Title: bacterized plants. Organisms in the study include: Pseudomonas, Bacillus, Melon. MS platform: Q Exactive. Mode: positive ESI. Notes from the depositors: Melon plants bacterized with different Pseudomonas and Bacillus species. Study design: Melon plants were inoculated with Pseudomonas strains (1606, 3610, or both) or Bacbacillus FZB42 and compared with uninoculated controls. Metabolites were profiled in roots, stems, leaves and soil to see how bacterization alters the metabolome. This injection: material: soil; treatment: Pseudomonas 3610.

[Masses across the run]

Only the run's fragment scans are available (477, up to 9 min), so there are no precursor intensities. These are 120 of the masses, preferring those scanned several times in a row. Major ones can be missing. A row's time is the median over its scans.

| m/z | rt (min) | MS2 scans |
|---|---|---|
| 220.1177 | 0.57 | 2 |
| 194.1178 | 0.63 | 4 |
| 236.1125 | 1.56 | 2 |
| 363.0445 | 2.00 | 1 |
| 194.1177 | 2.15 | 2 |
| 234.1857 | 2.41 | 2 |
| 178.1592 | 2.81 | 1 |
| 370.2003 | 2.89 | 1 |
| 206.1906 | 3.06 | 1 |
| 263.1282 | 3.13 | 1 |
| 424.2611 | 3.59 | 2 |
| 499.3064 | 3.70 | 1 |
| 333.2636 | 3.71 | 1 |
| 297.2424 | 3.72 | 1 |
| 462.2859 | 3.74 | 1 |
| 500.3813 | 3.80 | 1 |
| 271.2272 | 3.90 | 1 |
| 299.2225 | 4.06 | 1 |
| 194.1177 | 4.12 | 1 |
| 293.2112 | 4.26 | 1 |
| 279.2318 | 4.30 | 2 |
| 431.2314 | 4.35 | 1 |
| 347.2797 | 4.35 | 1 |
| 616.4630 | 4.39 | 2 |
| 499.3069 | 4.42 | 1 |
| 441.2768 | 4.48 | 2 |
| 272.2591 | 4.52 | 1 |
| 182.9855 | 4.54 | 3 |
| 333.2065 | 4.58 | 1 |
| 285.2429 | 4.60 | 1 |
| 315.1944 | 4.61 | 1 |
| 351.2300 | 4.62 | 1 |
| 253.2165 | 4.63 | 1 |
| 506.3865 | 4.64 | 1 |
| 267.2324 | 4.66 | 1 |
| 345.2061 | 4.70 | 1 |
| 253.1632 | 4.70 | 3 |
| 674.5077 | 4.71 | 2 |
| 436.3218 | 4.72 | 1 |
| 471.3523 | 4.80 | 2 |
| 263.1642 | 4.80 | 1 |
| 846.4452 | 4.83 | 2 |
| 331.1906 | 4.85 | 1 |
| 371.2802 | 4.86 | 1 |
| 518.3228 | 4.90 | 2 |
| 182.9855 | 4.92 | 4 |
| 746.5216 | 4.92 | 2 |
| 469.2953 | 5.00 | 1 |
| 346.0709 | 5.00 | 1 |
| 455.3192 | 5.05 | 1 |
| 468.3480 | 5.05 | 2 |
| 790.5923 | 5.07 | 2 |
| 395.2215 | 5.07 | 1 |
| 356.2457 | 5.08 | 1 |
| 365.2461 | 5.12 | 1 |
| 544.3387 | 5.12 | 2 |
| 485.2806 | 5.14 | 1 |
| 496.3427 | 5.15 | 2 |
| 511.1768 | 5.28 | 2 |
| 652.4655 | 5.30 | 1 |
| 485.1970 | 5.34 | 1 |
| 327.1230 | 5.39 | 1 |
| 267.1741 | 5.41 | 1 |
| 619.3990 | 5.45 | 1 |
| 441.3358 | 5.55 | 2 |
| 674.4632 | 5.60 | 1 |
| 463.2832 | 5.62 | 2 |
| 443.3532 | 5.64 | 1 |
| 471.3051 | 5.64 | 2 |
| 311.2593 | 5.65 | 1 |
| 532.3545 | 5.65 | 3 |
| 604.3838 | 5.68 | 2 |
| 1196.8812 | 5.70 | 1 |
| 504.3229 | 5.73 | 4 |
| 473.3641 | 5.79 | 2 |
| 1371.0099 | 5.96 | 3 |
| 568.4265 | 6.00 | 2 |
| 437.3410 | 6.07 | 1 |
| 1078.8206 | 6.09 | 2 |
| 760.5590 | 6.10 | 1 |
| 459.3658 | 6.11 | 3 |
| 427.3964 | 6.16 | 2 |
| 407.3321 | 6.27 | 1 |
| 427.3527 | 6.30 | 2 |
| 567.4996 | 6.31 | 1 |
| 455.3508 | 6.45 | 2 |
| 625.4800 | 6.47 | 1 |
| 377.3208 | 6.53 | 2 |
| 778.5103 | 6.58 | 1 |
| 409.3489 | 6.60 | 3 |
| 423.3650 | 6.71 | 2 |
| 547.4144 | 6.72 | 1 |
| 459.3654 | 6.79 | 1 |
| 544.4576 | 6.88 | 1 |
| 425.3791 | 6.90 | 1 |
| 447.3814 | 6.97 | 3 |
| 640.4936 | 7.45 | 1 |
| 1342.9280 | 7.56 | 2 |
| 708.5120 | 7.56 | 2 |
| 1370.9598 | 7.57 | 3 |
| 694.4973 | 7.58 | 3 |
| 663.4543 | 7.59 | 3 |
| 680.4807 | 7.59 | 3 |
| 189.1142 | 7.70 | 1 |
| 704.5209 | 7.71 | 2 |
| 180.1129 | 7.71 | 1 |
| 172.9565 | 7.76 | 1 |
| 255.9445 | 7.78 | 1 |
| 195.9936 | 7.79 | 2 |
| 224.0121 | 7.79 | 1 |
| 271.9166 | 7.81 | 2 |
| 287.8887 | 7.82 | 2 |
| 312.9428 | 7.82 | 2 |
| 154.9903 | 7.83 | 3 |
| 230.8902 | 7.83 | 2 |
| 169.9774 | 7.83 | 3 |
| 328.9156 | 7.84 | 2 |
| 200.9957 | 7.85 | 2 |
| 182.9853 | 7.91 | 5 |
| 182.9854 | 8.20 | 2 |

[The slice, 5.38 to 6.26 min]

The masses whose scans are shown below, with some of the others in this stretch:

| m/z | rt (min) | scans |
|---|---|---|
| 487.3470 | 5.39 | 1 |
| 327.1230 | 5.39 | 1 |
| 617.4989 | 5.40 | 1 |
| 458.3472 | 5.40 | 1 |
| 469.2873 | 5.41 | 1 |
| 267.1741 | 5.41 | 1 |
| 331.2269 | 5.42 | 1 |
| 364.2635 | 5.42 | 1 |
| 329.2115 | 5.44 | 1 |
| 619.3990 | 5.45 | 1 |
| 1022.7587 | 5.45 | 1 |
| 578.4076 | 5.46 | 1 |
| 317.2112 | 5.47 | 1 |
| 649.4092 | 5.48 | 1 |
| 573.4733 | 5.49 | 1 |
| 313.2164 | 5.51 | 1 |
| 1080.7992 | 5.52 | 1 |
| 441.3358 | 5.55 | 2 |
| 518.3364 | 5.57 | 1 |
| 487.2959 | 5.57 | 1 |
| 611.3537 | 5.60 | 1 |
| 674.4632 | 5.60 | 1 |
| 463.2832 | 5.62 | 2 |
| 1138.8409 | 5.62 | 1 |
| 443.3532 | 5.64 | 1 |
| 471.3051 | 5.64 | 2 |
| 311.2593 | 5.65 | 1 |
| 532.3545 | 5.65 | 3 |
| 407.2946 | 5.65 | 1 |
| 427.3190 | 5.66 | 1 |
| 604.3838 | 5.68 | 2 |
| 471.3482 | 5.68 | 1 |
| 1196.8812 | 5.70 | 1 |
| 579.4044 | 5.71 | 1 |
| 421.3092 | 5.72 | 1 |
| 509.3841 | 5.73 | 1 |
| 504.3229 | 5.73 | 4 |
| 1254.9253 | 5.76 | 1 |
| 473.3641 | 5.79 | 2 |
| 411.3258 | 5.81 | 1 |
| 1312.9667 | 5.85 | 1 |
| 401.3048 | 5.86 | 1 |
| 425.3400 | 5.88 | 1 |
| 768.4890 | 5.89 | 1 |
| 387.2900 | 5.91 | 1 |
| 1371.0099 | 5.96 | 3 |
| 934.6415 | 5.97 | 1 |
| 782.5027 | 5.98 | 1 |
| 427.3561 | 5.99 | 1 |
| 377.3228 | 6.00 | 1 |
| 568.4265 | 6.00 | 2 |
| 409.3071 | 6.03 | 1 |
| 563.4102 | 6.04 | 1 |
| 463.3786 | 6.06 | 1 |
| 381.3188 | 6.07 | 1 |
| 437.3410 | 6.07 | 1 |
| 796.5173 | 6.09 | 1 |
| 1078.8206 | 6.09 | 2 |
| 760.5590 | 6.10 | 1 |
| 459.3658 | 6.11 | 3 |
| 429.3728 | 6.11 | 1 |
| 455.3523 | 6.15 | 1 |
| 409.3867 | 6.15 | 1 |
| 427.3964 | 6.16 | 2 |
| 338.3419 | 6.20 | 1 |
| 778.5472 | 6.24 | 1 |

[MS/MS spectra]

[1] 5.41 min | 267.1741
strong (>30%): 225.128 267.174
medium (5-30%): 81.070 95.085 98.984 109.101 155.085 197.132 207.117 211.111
The ion is C19H23O+.
Assigned peaks: m/z 267.174 precursor; m/z 225.128 C16H17O+ loss of C3H6; m/z 211.111 C15H15O+ loss of C4H8; m/z 207.117 C16H15+ loss of C3H8O; m/z 197.132 C15H17+ loss of C4H6O; m/z 155.085 C12H11+ loss of C7H12O; m/z 109.101 C8H13+ loss of C11H10O; m/z 95.085 C7H11+ loss of C12H12O; m/z 81.070 C6H9+ loss of C13H14O

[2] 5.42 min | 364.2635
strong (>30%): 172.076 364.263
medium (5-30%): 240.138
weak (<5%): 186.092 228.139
Ion C25H34NO+, likely [M+H]+ of C25H33NO; structure open. Class: Prenol lipids.
Assigned peaks: m/z 364.263 precursor; m/z 240.138 C16H18NO+ loss of C9H16; m/z 172.076 C11H10NO+ loss of C14H24
Ranked candidates for C25H33NO [M+H]+: CC(C)=CCCC(C)=CCCC(C)=CCc1c(C)[nH]c2ccccc2c1=O 0.46; something else 0.54

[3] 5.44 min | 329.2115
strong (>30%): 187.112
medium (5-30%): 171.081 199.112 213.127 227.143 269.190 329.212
Ion C21H29O3+, likely [M+H]+ of C21H28O3; structure open. Class: Prenol lipids.
Assigned peaks: m/z 329.212 precursor; m/z 269.190 C19H25O+ loss of C2H4O2; m/z 227.143 C16H19O+ loss of C5H10O2; m/z 213.127 C15H17O+ loss of C6H12O2; m/z 199.112 C14H15O+ loss of C7H14O2; m/z 187.112 C13H15O+ loss of C8H14O2; m/z 171.081 C12H11O+ loss of C9H18O2
Ranked candidates for C21H28O3 [M+H]+: methyl 7-oxodehydroabietate, COC(=O)C1(C)CCCC2(C)c3ccc(C(C)C)cc3C(=O)CC12 0.49; COC(=O)C1(C)CCCC2(C)c3cc(O)c(C(C)C)cc3C=CC12 0.14; C=C(C)c1cc(O)cc2c1CCC1C(C)(C(=O)OC)CCCC21C 0.06; something else 0.31

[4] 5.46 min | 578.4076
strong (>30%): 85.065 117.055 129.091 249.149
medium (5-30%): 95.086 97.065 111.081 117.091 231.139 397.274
Ranked ion formulas (unconfirmed): C33H56NO7+ 0.52. If C33H56NO7+: fragment formulas: 249.149 C15H21O3+, 231.139 C15H19O2+, 129.091 C7H13O2+, 117.091 C6H13O2+, 117.055 C5H9O3+, 111.081 C7H11O+, 97.065 C6H9O+, 95.086 C7H11+, 85.065 C5H9O+. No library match.

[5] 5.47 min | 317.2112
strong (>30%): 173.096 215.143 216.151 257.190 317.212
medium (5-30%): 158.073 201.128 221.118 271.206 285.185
The ion is C20H29O3+.
Assigned peaks: m/z 317.212 precursor; m/z 285.185 C19H25O2+ loss of CH4O; m/z 271.206 C19H27O+ loss of CH2O2; m/z 257.190 C18H25O+ loss of C2H4O2; m/z 221.118 C13H17O3+ loss of C7H12; m/z 216.151 C15H20O+•; m/z 215.143 C15H19O+ loss of C5H10O2; m/z 201.128 C14H17O+ loss of C6H12O2; m/z 173.096 C12H13O+ loss of C8H16O2; m/z 158.073 C11H10O+•

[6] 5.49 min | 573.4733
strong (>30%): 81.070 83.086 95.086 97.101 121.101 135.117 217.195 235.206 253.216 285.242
Ion C33H65O7+, likely [M+H]+ of C33H64O7; structure open.
Assigned peaks: m/z 285.242 C17H33O3+; m/z 253.216 C16H29O2+; m/z 235.206 C16H27O+; m/z 217.195 C16H25+; m/z 135.117 C10H15+; m/z 97.101 C7H13+; m/z 95.086 C7H11+; m/z 83.086 C6H11+; m/z 81.070 C6H9+

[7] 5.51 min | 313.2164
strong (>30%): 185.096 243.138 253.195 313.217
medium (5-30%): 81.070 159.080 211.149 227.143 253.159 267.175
The ion is C21H29O2+.
Assigned peaks: m/z 313.217 precursor; m/z 267.175 C19H23O+ loss of C2H6O; m/z 253.195 C19H25+ loss of C2H4O2; m/z 253.159 C18H21O+ loss of C3H8O; m/z 243.138 C16H19O2+ loss of C5H10; m/z 227.143 C16H19O+ loss of C5H10O; m/z 211.149 C16H19+ loss of C5H10O2; m/z 185.096 C13H13O+ loss of C8H16O; m/z 159.080 C11H11O+ loss of C10H18O; m/z 81.070 C6H9+

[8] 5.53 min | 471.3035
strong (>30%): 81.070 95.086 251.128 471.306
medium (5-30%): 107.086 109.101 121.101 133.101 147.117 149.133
Low-mass fragments fit 149.133 C11H17+, 147.117 C11H15+, 133.101 C10H13+, 109.101 C8H13+, 107.086 C8H11+, 95.086 C7H11+, 81.070 C6H9+. No confident formula. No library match.

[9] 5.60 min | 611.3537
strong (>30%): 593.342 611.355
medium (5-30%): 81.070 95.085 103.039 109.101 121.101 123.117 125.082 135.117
Mass differences fit H2O to 593.342. Low-mass fragments fit 135.117 C10H15+, 123.117 C9H15+, 109.101 C8H13+, 103.039 C4H7O3+, 95.085 C7H11+, 81.070 C6H9+. No confident formula. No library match.

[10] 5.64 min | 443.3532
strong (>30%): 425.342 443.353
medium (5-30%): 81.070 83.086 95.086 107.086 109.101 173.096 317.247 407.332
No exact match. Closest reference: Ergosterol peroxide, CC(C)C(C)C=CC(C)C1CCC2C1(C)CCC1C23C=CC2(CC(O)CCC12C)OO3 ([M+H]+ 429.3363), shifted by +14.0157 (+CH2). Formula C29H46O3, [M+H]+. The formula is firmer than the structure.
Assigned peaks: m/z 443.353 precursor; m/z 425.342 C29H45O2+ loss of H2O; m/z 407.332 C29H43O+ loss of 2 H2O; m/z 173.096 C12H13O+; m/z 109.101 C8H13+; m/z 107.086 C8H11+; m/z 95.086 C7H11+; m/z 83.086 C6H11+; m/z 81.070 C6H9+

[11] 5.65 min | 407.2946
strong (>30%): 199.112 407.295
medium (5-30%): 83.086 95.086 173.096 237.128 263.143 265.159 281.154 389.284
The ion is C28H39O2+.
Assigned peaks: m/z 407.295 precursor; m/z 389.284 C28H37O+ loss of H2O; m/z 281.154 C19H21O2+ loss of C9H18; m/z 265.159 C19H21O+ loss of C9H18O; m/z 263.143 C19H19O+ loss of C9H20O; m/z 237.128 C17H17O+ loss of C11H22O; m/z 199.112 C14H15O+; m/z 173.096 C12H13O+; m/z 95.086 C7H11+; m/z 83.086 C6H11+

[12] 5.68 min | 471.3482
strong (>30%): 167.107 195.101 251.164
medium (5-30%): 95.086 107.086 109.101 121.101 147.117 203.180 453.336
The ion is C30H47O4+.
Assigned peaks: m/z 453.336 C30H45O3+ loss of H2O; m/z 251.164 C15H23O3+; m/z 203.180 C15H23+; m/z 195.101 C11H15O3+; m/z 167.107 C10H15O2+; m/z 147.117 C11H15+; m/z 109.101 C8H13+; m/z 107.086 C8H11+; m/z 95.086 C7H11+

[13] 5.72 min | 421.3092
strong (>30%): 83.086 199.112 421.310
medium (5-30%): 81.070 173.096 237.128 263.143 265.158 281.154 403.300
The ion is C29H41O2+.
Assigned peaks: m/z 421.310 precursor; m/z 403.300 C29H39O+ loss of H2O; m/z 281.154 C19H21O2+ loss of C10H20; m/z 265.158 C19H21O+ loss of C10H20O; m/z 263.143 C19H19O+ loss of C10H22O; m/z 237.128 C17H17O+ loss of C12H24O; m/z 199.112 C14H15O+; m/z 173.096 C12H13O+; m/z 83.086 C6H11+; m/z 81.070 C6H9+

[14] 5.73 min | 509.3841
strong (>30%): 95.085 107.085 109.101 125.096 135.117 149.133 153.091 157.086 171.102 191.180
The ion is C30H53O6+.
Assigned peaks: m/z 191.180 C14H23+; m/z 171.102 C9H15O3+; m/z 157.086 C8H13O3+; m/z 153.091 C9H13O2+; m/z 149.133 C11H17+; m/z 135.117 C10H15+; m/z 125.096 C8H13O+; m/z 109.101 C8H13+; m/z 107.085 C8H11+; m/z 95.085 C7H11+

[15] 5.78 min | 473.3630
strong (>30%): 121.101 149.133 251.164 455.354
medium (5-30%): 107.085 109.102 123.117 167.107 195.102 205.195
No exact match. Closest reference: Asiatic Acid, CC1CCC2(C(=O)O)CCC3(C)C(=CCC4C5(C)CC(O)C(O)C(C)(CO)C5CCC43C)C2C1C ([M+H-H2O]+ 471.3469), shifted by +2.0157 (+H2). That gives C30H49O4+. The formula is firmer than the structure.
Assigned peaks: m/z 455.354 C30H47O3+ loss of H2O; m/z 251.164 C15H23O3+; m/z 205.195 C15H25+; m/z 195.102 C11H15O3+; m/z 167.107 C10H15O2+; m/z 149.133 C11H17+; m/z 123.117 C9H15+; m/z 109.102 C8H13+; m/z 107.085 C8H11+

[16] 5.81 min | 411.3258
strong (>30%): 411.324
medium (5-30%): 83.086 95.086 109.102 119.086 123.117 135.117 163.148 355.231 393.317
Best ion formula, uncertain: C28H43O2+.
Assigned peaks: m/z 411.324 precursor; m/z 393.317 C28H41O+ loss of H2O; m/z 163.148 C12H19+; m/z 135.117 C10H15+; m/z 123.117 C9H15+; m/z 119.086 C9H11+; m/z 109.102 C8H13+; m/z 95.086 C7H11+; m/z 83.086 C6H11+

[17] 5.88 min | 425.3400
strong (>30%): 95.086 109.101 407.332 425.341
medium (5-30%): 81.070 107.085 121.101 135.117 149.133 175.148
The ion is C29H45O2+. Class: Steroids and steroid derivatives.
Assigned peaks: m/z 425.341 precursor; m/z 407.332 C29H43O+ loss of H2O; m/z 175.148 C13H19+; m/z 149.133 C11H17+; m/z 135.117 C10H15+; m/z 109.101 C8H13+; m/z 107.085 C8H11+; m/z 95.086 C7H11+; m/z 81.070 C6H9+

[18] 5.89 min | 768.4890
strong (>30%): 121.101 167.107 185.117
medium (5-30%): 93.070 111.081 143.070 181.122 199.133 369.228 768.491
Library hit: Monactin; C41H66O12; [M+NH4]+; CCC1CC2CCC(O2)C(C)C(=O)OC(C)CC2CCC(O2)C(C)C(=O)OC(C)CC2CCC(O2)C(C)C(=O)OC(C)CC2CCC(O2)C(C)C(=O)O1. Isomers are not excluded. (Phenylpropanoids and polyketides > Macrolides and analogues).
Assigned peaks: m/z 768.491 precursor; m/z 369.228 C20H33O6+; m/z 199.133 C11H19O3+; m/z 185.117 C10H17O3+; m/z 181.122 C11H17O2+; m/z 167.107 C10H15O2+; m/z 143.070 C7H11O3+; m/z 111.081 C7H11O+; m/z 93.070 C7H9+

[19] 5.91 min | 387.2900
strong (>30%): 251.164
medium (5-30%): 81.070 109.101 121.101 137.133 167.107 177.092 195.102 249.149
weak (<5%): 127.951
Ion C25H39O3+, likely [M+H]+ of C25H38O3; structure open.
Assigned peaks: m/z 251.164 C15H23O3+ loss of C10H16; m/z 249.149 C15H21O3+ loss of C10H18; m/z 195.102 C11H15O3+ loss of C14H24; m/z 177.092 C11H13O2+; m/z 167.107 C10H15O2+; m/z 137.133 C10H17+; m/z 109.101 C8H13+; m/z 81.070 C6H9+
Ranked candidates for C25H38O3 [M+H]+: CC(C)CC(CC1=CCC2CC1C2(C)C)C1C(=O)C(C)(C)C(=O)C(C)(C)C1=O 0.15; C=CC1(CCC=C(C)C)CC(CC(C)C)C2=C(O1)C(C)(C)C(=O)C(C)(C)C2=O 0.09; CC(C)CC1CC2(CCC3CC2C3(C)C)OC2=C1C(=O)C(C)(C)C(=O)C2(C)C 0.08; CC(C)CC1CC2(CC3CC(C2)C3(C)C)OC2=C1C(=O)C(C)(C)C(=O)C2(C)C 0.06; CC(C)CC1C2=C(OC3(C)C=CC(C(C)C)CC13)C(C)(C)C(=O)C(C)(C)C2=O 0.05; something else 0.57

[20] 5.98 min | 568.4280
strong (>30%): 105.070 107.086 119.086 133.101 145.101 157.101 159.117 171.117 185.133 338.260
Low-mass fragments fit 171.117 C13H15+, 159.117 C12H15+, 157.101 C12H13+, 145.101 C11H13+, 133.101 C10H13+, 119.086 C9H11+, 107.086 C8H11+, 105.070 C8H9+. Ranked ion formulas (unconfirmed): C36H59NO2P+ 0.09. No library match.

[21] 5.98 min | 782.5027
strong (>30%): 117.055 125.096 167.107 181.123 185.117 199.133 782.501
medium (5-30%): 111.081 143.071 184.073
The ion is C42H72NO12+. Class: Macrolides and analogues.
Assigned peaks: m/z 782.501 precursor; m/z 199.133 C11H19O3+; m/z 185.117 C10H17O3+; m/z 181.123 C11H17O2+; m/z 167.107 C10H15O2+; m/z 143.071 C7H11O3+; m/z 125.096 C8H13O+; m/z 117.055 C5H9O3+; m/z 111.081 C7H11O+

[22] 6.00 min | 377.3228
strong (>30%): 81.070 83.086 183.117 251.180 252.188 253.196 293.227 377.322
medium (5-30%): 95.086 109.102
The ion is C28H41+. Class: Steroids and steroid derivatives.
Assigned peaks: m/z 377.322 precursor; m/z 293.227 C22H29+ loss of C6H12; m/z 253.196 C19H25+ loss of C9H16; m/z 252.188 C19H24+•; m/z 251.180 C19H23+ loss of C9H18; m/z 183.117 C14H15+ loss of C14H26; m/z 109.102 C8H13+; m/z 95.086 C7H11+; m/z 83.086 C6H11+; m/z 81.070 C6H9+
Ranked candidates: CC(C)C(C)C=CC(C)C1CCC2C3=CC=C4C=CCCC4(C)C3=CCC21C as [M+H]+ 0.10; 1alpha-hydroxyvitamin D2, C=C1C(=CC=C2CCCC3(C)C2CCC3C(C)C=CC(C)C(C)C)CC(O)CC1O as [M+H-2H2O]+ 0.03; something else 0.87

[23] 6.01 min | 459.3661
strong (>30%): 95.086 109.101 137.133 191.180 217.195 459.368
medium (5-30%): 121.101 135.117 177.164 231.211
Ranked ion formulas (unconfirmed): C30H51OS+ 0.75; C26H51O6+ 0.14; C33H47O+ 0.11. If C30H51OS+: assigned ions: 231.211 C17H27+, 217.195 C16H25+, 191.180 C14H23+, 177.164 C13H21+, 137.133 C10H17+, 135.117 C10H15+, 109.101 C8H13+, 95.086 C7H11+. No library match.

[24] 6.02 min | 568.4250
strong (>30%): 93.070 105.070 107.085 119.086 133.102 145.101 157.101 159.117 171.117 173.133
Low-mass fragments fit 173.133 C13H17+, 171.117 C13H15+, 159.117 C12H15+, 157.101 C12H13+, 145.101 C11H13+, 133.102 C10H13+, 119.086 C9H11+, 107.085 C8H11+, 105.070 C8H9+, 93.070 C7H9+. Ranked ion formulas (unconfirmed): C32H58NO7+ 0.08. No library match.

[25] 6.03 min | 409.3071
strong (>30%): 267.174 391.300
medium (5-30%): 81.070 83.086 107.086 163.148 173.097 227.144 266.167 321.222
Low-mass fragments fit 163.148 C12H19+, 107.086 C8H11+, 83.086 C6H11+, 81.070 C6H9+. No confident formula. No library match.

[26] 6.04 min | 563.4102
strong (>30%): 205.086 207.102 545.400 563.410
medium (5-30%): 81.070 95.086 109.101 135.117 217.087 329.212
The ion is C37H55O4+.
Assigned peaks: m/z 563.410 precursor; m/z 545.400 C37H53O3+ loss of H2O; m/z 329.212 C21H29O3+; m/z 217.087 C13H13O3+; m/z 207.102 C12H15O3+; m/z 205.086 C12H13O3+; m/z 135.117 C10H15+; m/z 109.101 C8H13+; m/z 95.086 C7H11+; m/z 81.070 C6H9+

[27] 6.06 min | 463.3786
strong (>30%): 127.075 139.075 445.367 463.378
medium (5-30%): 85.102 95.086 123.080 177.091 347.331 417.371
The ion is C29H51O4+.
Assigned peaks: m/z 463.378 precursor; m/z 445.367 C29H49O3+ loss of H2O; m/z 417.371 C28H49O2+ loss of CH2O2; m/z 347.331 C24H43O+ loss of C5H8O3; m/z 177.091 C11H13O2+; m/z 139.075 C8H11O2+; m/z 127.075 C7H11O2+; m/z 123.080 C8H11O+; m/z 95.086 C7H11+; m/z 85.102 C6H13+

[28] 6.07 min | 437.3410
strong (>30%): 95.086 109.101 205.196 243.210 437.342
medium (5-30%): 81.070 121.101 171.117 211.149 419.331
The ion is C30H45O2+.
Assigned peaks: m/z 437.342 precursor; m/z 419.331 C30H43O+ loss of H2O; m/z 243.210 C18H27+ loss of C12H18O2; m/z 211.149 C16H19+; m/z 205.196 C15H25+; m/z 171.117 C13H15+; m/z 109.101 C8H13+; m/z 95.086 C7H11+; m/z 81.070 C6H9+

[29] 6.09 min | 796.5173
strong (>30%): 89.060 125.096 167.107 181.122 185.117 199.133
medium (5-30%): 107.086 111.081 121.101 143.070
Level 3: C43H70O12 | [M+NH4]+ | Trinactin or isomer | CCC1CC2CCC(O2)C(C)C(=O)OC(CC)CC2CCC(O2)C(C)C(=O)OC(CC)CC2CCC(O2)C(C)C(=O)OC(C)CC2CCC(O2)C(C)C(=O)O1. (Phenylpropanoids and polyketides > Macrolides and analogues).
Assigned peaks: m/z 199.133 C11H19O3+; m/z 185.117 C10H17O3+; m/z 181.122 C11H17O2+; m/z 167.107 C10H15O2+; m/z 143.070 C7H11O3+; m/z 125.096 C8H13O+; m/z 111.081 C7H11O+; m/z 107.086 C8H11+

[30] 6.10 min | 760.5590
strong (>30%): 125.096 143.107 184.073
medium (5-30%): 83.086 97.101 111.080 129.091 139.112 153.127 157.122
Low-mass fragments fit 97.101 C7H13+, 83.086 C6H11+. No confident formula. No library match.

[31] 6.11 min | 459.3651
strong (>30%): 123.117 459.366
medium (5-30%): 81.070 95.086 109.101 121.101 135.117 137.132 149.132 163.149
Level 4: C30H50OS | [M+H]+.
Assigned peaks: m/z 459.366 precursor; m/z 163.149 C12H19+; m/z 149.132 C11H17+; m/z 137.132 C10H17+; m/z 135.117 C10H15+; m/z 123.117 C9H15+; m/z 109.101 C8H13+; m/z 95.086 C7H11+; m/z 81.070 C6H9+

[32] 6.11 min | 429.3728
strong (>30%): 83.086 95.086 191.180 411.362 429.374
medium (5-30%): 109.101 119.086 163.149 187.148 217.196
Ion C29H49O2+, likely [M+H]+ of C29H48O2; structure open.
Assigned peaks: m/z 429.374 precursor; m/z 411.362 C29H47O+ loss of H2O; m/z 217.196 C16H25+; m/z 191.180 C14H23+; m/z 187.148 C14H19+; m/z 163.149 C12H19+; m/z 119.086 C9H11+; m/z 109.101 C8H13+; m/z 95.086 C7H11+; m/z 83.086 C6H11+
Ranked candidates for C29H48O2 [M+H]+: CC1(C)CCCC2(C)C1CCC1(C)C2CCC2(O)C3(C)CCC(C4CO4)C3CCC12C 0.07; 29-Nor-20-oxolupeol, CC(=O)C1CCC2(C)CCC3(C)C(CCC4C5(C)CCC(O)C(C)(C)C5CCC43C)C12 0.06; CC1(C)CCCC2(C)C1CCC1(C)C2CCC2C3(C)CCC(=O)C(C)(O)C3CCC21C 0.05; CC1CCC2(O)CCC3(C)C(=CCC4C5(C)CCC(O)C(C)(C)C5CCC43C)C2C1C 0.03; something else 0.79

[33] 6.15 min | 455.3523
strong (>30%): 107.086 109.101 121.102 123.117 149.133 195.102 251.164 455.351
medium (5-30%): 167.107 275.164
The ion is C30H47O3+.
Assigned peaks: m/z 455.351 precursor; m/z 275.164 C17H23O3+ loss of C13H24; m/z 251.164 C15H23O3+; m/z 195.102 C11H15O3+; m/z 167.107 C10H15O2+; m/z 149.133 C11H17+; m/z 123.117 C9H15+; m/z 109.101 C8H13+; m/z 107.086 C8H11+
Ranked candidates for C30H46O3 [M+H]+: CC1=CCCC2(CC(CC(C)C)C3=C(O2)C(C)(C)C(=O)C(C)(C)C3=O)C2CC(C)(C)C2CC1 0.20; C=C1CCCC2(C)OC3=C(C(=O)C(C)(C)C(=O)C3(C)C)C(CC(C)C)C2CC2C1CC2(C)C 0.16; CC(C)CC1C2=C(OC3(C)C=C4C(C(C)C)CCC(C)C4CC13)C(C)(C)C(=O)C(C)(C)C2=O 0.12; C=C1CCC2C(CC(C)C)C3=C(OC2(C)CCC2C1CC2(C)C)C(C)(C)C(=O)C(C)(C)C3=O 0.07; something else 0.45

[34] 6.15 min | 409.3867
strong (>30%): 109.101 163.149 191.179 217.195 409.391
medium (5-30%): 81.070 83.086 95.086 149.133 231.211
Low-mass fragments fit 163.149 C12H19+, 149.133 C11H17+, 109.101 C8H13+, 95.086 C7H11+, 83.086 C6H11+, 81.070 C6H9+. No confident formula. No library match.

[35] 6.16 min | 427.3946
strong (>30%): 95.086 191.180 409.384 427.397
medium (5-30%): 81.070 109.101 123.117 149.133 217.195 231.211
Ion C30H51O+, likely [M+H]+ of C30H50O; structure open.
Assigned peaks: m/z 427.397 precursor; m/z 409.384 C30H49+ loss of H2O; m/z 231.211 C17H27+ loss of C13H24O; m/z 217.195 C16H25+; m/z 191.180 C14H23+; m/z 149.133 C11H17+; m/z 123.117 C9H15+; m/z 109.101 C8H13+; m/z 95.086 C7H11+; m/z 81.070 C6H9+

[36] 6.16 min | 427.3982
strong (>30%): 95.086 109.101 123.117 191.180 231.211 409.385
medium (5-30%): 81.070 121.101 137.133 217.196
Low-mass fragments fit 137.133 C10H17+, 123.117 C9H15+, 109.101 C8H13+, 95.086 C7H11+, 81.070 C6H9+. Ranked ion formulas (unconfirmed): C27H55OS+ 0.12. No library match.

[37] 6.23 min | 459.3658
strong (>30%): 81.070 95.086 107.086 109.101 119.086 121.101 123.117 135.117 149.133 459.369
Low-mass fragments fit 149.133 C11H17+, 135.117 C10H15+, 123.117 C9H15+, 119.086 C9H11+, 109.101 C8H13+, 107.086 C8H11+, 95.086 C7H11+, 81.070 C6H9+. Ranked ion formulas (unconfirmed): C26H51O6+ 0.40; C33H47O+ 0.18; C30H51OS+ 0.17. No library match.

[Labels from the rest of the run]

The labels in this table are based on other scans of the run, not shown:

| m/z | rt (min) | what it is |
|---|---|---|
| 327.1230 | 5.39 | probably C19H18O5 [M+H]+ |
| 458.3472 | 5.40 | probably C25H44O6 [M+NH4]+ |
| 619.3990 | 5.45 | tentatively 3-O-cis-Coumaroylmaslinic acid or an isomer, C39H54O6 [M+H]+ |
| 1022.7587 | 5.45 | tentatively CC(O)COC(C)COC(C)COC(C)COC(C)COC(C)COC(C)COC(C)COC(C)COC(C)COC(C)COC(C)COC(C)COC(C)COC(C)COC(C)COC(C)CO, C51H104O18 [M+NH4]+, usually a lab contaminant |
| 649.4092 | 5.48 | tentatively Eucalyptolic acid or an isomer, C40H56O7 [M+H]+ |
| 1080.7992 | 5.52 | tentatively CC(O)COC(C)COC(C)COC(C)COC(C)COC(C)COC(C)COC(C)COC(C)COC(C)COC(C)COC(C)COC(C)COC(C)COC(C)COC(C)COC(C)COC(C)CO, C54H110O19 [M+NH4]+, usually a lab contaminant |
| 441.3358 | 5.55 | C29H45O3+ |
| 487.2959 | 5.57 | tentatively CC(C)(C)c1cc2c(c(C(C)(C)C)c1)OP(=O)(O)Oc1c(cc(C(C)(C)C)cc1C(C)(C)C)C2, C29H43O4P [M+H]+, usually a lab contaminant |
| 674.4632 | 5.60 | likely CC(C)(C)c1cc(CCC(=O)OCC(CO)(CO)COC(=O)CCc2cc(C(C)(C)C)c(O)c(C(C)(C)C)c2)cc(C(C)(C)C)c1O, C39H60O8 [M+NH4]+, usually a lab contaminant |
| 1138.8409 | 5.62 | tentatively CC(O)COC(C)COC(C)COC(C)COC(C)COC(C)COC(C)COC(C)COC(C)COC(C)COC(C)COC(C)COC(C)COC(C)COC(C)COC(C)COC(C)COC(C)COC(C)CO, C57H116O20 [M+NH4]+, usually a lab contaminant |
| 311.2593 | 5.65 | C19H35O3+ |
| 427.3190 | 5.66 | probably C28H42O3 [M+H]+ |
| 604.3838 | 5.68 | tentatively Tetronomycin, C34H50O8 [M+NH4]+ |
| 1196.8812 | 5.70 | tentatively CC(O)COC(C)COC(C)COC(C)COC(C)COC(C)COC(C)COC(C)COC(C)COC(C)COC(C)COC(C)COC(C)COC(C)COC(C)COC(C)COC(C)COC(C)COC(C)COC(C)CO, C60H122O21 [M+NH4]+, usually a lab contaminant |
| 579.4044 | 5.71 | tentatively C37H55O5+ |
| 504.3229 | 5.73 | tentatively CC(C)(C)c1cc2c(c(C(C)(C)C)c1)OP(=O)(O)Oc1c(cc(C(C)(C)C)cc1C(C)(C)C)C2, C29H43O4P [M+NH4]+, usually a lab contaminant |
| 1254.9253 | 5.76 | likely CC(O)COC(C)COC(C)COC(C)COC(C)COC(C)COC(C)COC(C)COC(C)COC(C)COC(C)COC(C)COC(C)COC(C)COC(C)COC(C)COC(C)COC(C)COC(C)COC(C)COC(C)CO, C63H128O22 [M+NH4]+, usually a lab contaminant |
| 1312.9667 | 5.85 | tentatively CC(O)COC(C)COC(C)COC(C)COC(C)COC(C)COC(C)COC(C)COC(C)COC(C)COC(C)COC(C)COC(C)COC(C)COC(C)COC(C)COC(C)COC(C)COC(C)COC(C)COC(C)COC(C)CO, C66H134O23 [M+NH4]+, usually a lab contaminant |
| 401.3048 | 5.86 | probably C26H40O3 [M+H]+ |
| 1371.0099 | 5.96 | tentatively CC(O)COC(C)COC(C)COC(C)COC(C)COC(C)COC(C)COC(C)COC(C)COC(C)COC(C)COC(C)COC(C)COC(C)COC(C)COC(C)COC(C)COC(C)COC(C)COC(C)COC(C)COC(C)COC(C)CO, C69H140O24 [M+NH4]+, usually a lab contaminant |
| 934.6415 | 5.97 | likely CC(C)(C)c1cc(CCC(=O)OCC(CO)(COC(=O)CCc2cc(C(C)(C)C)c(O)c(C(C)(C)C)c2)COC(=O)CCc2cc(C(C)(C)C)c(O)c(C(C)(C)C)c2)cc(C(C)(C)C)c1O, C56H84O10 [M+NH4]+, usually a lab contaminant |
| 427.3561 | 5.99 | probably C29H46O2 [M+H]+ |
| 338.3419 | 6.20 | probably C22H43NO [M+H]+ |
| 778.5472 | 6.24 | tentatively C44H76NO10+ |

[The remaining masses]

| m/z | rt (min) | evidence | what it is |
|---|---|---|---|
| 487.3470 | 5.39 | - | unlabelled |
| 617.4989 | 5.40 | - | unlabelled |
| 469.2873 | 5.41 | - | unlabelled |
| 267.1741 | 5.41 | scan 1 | C19H23O+ |
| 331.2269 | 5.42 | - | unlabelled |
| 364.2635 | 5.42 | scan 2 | probably C25H33NO [M+H]+ |
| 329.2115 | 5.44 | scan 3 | probably C21H28O3 [M+H]+ |
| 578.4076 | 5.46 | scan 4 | unlabelled |
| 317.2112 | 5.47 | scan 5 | C20H29O3+ |
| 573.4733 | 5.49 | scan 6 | probably C33H64O7 [M+H]+ |
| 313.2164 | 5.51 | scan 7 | C21H29O2+ |
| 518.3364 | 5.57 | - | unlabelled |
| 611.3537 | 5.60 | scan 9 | unlabelled |
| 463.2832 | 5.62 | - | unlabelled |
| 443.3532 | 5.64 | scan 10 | probably C29H46O3 [M+H]+ |
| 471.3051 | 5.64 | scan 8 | unlabelled |
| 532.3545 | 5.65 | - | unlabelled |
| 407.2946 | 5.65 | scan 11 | C28H39O2+ |
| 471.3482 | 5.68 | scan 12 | C30H47O4+ |
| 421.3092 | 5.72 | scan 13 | C29H41O2+ |
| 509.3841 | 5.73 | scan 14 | C30H53O6+ |
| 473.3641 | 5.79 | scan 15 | C30H49O4+ |
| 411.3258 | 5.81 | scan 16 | tentatively C28H43O2+ |
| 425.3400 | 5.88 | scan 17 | C29H45O2+ |
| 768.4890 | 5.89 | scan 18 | putatively Monactin, C41H66O12 [M+NH4]+ |
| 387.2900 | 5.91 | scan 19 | probably C25H38O3 [M+H]+ |
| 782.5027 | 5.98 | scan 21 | C42H72NO12+ |
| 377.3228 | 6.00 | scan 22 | C28H41+ |
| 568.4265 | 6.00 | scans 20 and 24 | unlabelled |
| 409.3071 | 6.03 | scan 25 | unlabelled |
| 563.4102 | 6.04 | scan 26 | C37H55O4+ |
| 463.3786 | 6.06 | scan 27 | C29H51O4+ |
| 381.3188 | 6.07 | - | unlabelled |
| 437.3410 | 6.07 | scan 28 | C30H45O2+ |
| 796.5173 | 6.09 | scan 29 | tentatively Trinactin or an isomer, C43H70O12 [M+NH4]+ |
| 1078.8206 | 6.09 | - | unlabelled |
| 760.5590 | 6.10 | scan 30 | unlabelled |
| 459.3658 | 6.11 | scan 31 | probably C30H50OS [M+H]+ |
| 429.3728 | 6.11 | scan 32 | probably C29H48O2 [M+H]+ |
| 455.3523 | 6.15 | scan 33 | C30H47O3+ |
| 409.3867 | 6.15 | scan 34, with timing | probably [M+H-H2O]+ of the molecule that gives 427.3964 (C30H50O) |
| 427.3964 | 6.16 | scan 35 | probably C30H50O [M+H]+ |

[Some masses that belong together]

- At 6.16 min, 2 masses probably come from one molecule, C30H50O: 427.3964 [M+H]+ and 409.3867 [M+H-H2O]+.